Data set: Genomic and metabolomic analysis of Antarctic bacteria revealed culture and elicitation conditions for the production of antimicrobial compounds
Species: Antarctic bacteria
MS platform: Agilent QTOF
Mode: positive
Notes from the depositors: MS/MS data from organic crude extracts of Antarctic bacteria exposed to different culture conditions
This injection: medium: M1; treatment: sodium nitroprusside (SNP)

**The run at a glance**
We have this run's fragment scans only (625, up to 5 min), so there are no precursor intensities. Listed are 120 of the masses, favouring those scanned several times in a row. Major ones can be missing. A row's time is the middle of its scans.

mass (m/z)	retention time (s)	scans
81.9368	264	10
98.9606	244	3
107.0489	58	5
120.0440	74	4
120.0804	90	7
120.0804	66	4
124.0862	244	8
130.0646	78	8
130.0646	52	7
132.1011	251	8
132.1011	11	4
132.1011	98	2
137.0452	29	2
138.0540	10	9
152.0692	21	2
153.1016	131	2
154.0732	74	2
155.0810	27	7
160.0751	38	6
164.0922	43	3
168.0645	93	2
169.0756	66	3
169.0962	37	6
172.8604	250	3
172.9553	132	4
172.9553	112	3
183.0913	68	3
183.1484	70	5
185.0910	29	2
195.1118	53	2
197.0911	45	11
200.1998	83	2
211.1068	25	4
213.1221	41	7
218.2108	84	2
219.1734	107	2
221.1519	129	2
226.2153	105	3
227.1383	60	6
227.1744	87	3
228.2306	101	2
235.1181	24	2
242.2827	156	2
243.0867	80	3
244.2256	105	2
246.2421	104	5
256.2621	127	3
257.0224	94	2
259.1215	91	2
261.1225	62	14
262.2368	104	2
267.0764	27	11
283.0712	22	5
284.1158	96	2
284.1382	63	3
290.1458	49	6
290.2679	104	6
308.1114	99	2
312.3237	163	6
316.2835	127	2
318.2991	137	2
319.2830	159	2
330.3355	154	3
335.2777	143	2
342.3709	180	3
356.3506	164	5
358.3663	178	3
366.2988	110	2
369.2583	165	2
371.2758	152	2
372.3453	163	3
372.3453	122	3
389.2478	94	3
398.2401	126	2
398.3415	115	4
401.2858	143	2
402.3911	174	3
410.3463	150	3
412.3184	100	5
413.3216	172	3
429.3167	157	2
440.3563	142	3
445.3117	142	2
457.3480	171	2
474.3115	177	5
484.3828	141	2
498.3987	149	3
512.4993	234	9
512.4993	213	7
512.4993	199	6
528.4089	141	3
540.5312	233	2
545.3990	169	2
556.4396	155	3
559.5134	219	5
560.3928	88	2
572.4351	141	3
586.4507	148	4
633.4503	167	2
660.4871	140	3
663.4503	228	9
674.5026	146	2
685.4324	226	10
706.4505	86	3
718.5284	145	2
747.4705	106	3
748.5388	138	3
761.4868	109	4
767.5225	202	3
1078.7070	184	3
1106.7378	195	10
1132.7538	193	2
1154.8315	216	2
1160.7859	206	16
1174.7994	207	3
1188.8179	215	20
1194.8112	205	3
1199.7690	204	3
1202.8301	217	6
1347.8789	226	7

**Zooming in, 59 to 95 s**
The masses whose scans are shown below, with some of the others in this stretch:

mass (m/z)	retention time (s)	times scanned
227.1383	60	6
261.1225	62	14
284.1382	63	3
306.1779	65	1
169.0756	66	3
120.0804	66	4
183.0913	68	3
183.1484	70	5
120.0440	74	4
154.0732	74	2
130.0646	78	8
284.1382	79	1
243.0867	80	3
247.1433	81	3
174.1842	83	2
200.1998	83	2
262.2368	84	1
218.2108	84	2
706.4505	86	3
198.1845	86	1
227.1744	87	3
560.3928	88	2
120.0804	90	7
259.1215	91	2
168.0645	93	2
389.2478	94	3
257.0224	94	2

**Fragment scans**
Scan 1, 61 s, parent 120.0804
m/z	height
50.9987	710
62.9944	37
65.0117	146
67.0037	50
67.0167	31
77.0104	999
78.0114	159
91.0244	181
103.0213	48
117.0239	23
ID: Ion formula probably C8H10N+. A better scan would help confirm this. Much of the strong signal is not assigned to this ion.

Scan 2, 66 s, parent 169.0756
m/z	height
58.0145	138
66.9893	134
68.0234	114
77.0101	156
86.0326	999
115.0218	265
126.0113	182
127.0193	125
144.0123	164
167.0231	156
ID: The ion is C11H9N2+. A better scan would help confirm this.

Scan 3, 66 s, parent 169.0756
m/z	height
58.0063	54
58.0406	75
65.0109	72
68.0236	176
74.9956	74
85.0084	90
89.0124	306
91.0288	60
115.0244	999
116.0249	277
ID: The ion is C11H9N2+. A better scan would help confirm this. Much of the strong signal is not assigned to this ion.

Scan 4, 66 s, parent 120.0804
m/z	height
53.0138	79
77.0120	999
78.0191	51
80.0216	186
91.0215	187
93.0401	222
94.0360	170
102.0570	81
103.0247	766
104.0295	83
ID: Ion formula probably C8H10N+. Much of the strong signal is not assigned to this ion.

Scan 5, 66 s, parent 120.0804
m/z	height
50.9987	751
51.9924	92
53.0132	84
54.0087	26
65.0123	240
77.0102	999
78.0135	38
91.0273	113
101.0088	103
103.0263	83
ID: Ion formula probably C8H10N+. A better scan would help confirm this. Much of the strong signal is not assigned to this ion.

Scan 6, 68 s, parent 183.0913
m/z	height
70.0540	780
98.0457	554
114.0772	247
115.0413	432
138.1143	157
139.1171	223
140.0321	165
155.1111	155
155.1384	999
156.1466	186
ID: The ion is C12H11N2+. A better scan would help confirm this.

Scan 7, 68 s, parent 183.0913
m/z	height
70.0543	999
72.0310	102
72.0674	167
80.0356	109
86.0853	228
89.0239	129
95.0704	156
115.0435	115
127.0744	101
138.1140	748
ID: The ion is C12H11N2+. A better scan would help confirm this.

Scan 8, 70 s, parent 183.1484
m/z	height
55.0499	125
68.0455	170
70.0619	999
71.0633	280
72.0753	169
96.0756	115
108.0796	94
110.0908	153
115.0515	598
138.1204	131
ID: The ion is C10H19N2O+. A better scan would help confirm this. Much of the strong signal is not assigned to this ion.

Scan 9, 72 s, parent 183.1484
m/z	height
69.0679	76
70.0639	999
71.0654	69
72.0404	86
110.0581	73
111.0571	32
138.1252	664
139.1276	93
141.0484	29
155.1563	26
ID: The ion is C10H19N2O+. Estimated probability 0.92. Class: Carboxylic acids and derivatives. A better scan would help confirm this.

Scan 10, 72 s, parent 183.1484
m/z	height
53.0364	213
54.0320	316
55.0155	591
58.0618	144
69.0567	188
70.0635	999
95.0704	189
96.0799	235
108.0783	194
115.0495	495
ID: Ion formula probably C10H19N2O+. Much of the strong signal is not assigned to this ion.

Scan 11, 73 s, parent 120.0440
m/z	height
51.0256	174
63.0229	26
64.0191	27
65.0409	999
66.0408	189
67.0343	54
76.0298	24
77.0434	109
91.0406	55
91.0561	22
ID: The ion is C7H6NO+. A better scan would help confirm this. Much of the strong signal is not assigned to this ion.

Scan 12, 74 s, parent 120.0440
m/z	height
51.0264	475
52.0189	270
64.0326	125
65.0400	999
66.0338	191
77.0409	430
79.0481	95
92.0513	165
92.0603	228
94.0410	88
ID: Ion C7H6NO+, likely [M+H]+ of C7H5NO; structure open. Estimated probability 0.92.
Ranked candidates: 11% Benzoxazole, c1ccc2ocnc2c1 as [M+H]+; 9% 2-Aminobenzoic acid, Nc1ccccc1C(=O)O as [M+H-H2O]+; 7% 3-(furan-2-yl)prop-2-enenitrile, N#CC=Cc1ccco1 as [M+H]+; 4% Benzisoxazole, c1ccc2oncc2c1 as [M+H]+; 69% other

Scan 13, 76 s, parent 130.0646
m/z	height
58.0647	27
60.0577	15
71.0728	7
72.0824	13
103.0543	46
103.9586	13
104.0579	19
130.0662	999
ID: The ion is C9H8N+.

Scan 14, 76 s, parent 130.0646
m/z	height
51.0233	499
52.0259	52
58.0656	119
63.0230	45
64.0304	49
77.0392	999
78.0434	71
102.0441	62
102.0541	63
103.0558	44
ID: The ion is C9H8N+. Estimated probability 1.00.

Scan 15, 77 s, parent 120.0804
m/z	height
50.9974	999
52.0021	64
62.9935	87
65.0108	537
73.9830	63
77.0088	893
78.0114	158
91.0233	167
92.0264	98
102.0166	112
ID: Ion formula probably C8H10N+. A better scan would help confirm this. Much of the strong signal is not assigned to this ion.

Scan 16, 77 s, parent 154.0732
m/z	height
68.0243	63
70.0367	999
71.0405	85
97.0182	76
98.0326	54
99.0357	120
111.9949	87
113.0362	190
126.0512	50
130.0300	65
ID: Ion formula probably C5H8N5O+. A better scan would help confirm this.

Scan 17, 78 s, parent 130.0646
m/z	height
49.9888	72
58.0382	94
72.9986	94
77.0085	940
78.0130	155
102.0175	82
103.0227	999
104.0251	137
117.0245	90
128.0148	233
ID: Ion formula probably C9H8N+. A better scan would help confirm this.

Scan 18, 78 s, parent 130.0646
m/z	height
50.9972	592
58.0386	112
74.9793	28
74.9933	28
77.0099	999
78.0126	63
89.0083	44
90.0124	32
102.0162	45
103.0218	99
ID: The ion is C9H8N+. A better scan would help confirm this. Much of the strong signal is not assigned to this ion.

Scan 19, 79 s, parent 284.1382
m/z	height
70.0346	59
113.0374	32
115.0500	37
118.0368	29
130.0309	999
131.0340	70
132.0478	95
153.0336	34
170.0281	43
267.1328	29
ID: The ion is C16H18N3O2+. A better scan would help confirm this. Much of the strong signal is not assigned to this ion.

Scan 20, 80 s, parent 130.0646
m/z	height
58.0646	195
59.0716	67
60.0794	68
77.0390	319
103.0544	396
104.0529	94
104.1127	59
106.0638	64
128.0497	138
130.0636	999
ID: The ion is C9H8N+.

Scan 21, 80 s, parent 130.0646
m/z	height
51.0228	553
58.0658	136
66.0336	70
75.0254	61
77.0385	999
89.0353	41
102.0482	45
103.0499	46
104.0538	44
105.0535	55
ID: The ion is C9H8N+. Estimated probability 1.00.

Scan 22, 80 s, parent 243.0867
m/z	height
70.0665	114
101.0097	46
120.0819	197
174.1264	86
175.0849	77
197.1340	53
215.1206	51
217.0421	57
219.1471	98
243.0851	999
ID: The ion is C12H11N4O2+. A better scan would help confirm this.

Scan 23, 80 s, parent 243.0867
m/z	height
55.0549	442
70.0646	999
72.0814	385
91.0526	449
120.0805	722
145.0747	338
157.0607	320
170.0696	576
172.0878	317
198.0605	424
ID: Ion C12H11N4O2+, likely [M+H]+ of C12H10N4O2; structure open.

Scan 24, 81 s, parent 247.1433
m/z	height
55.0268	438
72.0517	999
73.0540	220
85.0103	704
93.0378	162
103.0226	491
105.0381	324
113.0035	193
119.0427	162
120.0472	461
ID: Ion formula probably C14H19N2O2+. A better scan would help confirm this. Much of the strong signal is not assigned to this ion.

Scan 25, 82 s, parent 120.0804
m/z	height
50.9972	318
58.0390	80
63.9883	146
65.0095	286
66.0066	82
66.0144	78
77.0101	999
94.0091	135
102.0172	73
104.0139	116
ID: Ion formula probably C8H10N+. A better scan would help confirm this. Much of the strong signal is not assigned to this ion.

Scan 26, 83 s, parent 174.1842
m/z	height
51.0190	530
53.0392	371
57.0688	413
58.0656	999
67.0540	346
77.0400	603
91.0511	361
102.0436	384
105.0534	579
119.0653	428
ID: Ion C10H24NO+, likely [M+H]+ of C10H23NO; structure open. Much of the strong signal is not assigned to this ion.

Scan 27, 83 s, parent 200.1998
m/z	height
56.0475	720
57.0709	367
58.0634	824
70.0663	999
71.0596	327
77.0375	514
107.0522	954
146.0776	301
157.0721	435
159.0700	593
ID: Ion C12H26NO+, likely [M+H]+ of C12H25NO; structure open. Much of the strong signal is not assigned to this ion.

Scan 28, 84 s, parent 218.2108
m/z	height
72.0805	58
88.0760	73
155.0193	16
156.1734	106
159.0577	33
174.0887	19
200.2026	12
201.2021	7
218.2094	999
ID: Ion C12H28NO2+, likely [M+H]+ of C12H27NO2; structure open. Estimated probability 0.70.
Ranked candidates: 4% Dodecanoic acid, CCCCCCCCCCCC(=O)O as [M+NH4]+; 3% CCCCC[N+]([O-])(CCO)CCCCC as [M+H]+ (in silico); 3% 3-(7-methyloctylamino)propane-1,2-diol, CC(C)CCCCCCNCC(O)CO as [M+H]+; 90% other

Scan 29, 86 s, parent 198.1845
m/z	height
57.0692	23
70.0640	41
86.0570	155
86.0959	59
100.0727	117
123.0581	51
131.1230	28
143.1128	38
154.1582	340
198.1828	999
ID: Ion C12H24NO+, likely [M+H]+ of C12H23NO; structure open. Estimated probability 0.93.

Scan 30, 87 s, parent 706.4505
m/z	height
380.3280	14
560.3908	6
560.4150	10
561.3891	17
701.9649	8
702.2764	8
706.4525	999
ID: Tentatively beta-Chaconine, CC1CCC2C(C)C3C(CC4C5CC=C6CC(OC7OC(CO)C(O)C(O)C7OC7OC(C)C(O)C(O)C7O)CCC6(C)C5CCC43C)N2C1 or a related isomer (C39H63NO10, [M+H]+). Estimated probability 0.69.

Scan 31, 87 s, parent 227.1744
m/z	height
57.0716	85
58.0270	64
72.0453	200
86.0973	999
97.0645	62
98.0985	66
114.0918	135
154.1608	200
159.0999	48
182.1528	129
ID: Ion C12H23N2O2+, likely [M+H]+ of C12H22N2O2; structure open. Estimated probability 0.94. Class: Carboxylic acids and derivatives.
Ranked candidates for C12H22N2O2 [M+H]+: 51% Cyclo(L-leucyl-leucyl), CC(C)CC1NC(=O)C(CC(C)C)NC1=O; 4% Cyclo-(Leu-Ile), CCC(C)C1N=C(O)C(CC(C)C)N=C1O; 45% other

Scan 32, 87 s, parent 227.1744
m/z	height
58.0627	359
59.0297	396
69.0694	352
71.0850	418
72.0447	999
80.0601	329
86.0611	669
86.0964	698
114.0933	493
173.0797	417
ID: Ion formula probably C12H23N2O2+. Estimated probability 0.82.

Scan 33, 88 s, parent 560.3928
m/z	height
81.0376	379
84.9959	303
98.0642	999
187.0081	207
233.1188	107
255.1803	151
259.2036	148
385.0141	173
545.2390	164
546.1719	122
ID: Ion formula probably C33H54NO6+. A better scan would help confirm this.

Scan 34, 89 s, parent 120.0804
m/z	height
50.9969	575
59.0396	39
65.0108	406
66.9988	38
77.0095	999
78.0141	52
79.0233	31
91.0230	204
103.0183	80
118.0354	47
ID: Ion formula probably C8H10N+. A better scan would help confirm this. Much of the strong signal is not assigned to this ion.

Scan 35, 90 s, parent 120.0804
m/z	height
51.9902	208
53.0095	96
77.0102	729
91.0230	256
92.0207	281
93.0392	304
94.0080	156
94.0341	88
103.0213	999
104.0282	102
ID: Ion formula probably C8H10N+. Much of the strong signal is not assigned to this ion.

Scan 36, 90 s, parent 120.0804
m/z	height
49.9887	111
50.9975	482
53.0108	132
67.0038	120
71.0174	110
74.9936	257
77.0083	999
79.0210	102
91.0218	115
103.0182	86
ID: Ion formula probably C8H10N+. A better scan would help confirm this. Much of the strong signal is not assigned to this ion.

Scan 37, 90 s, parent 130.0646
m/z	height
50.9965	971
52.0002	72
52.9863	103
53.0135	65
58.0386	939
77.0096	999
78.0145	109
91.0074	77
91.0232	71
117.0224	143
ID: The ion is C9H8N+. A better scan would help confirm this. Much of the strong signal is not assigned to this ion.

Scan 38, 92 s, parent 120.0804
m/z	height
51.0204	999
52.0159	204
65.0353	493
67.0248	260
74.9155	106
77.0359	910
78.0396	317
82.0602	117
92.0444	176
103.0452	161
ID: The ion is C8H10N+. Much of the strong signal is not assigned to this ion.

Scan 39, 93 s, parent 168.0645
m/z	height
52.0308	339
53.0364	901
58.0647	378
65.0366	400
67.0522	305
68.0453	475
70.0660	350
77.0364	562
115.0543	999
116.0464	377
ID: Ion C8H10NO3+, likely [M+H]+ of C8H9NO3; structure open. Much of the strong signal is not assigned to this ion.

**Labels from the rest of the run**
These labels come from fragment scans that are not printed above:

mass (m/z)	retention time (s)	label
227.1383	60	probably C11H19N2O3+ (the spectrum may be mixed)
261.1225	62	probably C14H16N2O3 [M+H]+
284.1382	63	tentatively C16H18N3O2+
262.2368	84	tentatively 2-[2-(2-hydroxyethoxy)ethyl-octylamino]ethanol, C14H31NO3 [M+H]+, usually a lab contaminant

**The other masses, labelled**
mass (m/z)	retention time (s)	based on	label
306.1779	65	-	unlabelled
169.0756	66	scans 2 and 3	probably C11H9N2+
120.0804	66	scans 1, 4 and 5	tentatively C8H10N+ (the spectrum may be mixed)
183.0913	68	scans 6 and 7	probably C12H11N2+
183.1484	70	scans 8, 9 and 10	probably C10H19N2O+ (the spectrum may be mixed)
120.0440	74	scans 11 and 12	probably C7H5NO [M+H]+
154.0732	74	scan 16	tentatively C5H8N5O+
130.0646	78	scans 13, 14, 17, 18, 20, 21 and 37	probably C9H8N+
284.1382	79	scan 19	probably C16H18N3O2+ (the spectrum may be mixed)
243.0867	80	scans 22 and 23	probably C12H10N4O2 [M+H]+
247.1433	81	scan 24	tentatively C14H19N2O2+ (the spectrum may be mixed)
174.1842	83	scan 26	probably C10H23NO [M+H]+ (the spectrum may be mixed)
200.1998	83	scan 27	probably C12H25NO [M+H]+ (the spectrum may be mixed)
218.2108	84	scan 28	probably C12H27NO2 [M+H]+
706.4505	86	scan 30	tentatively beta-Chaconine or an isomer, C39H63NO10 [M+H]+
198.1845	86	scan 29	probably C12H23NO [M+H]+
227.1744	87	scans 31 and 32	probably C12H22N2O2 [M+H]+
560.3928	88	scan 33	tentatively C33H54NO6+
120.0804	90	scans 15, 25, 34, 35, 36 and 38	tentatively C8H10N+ (the spectrum may be mixed)
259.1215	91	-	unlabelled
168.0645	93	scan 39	probably C8H9NO3 [M+H]+ (the spectrum may be mixed)
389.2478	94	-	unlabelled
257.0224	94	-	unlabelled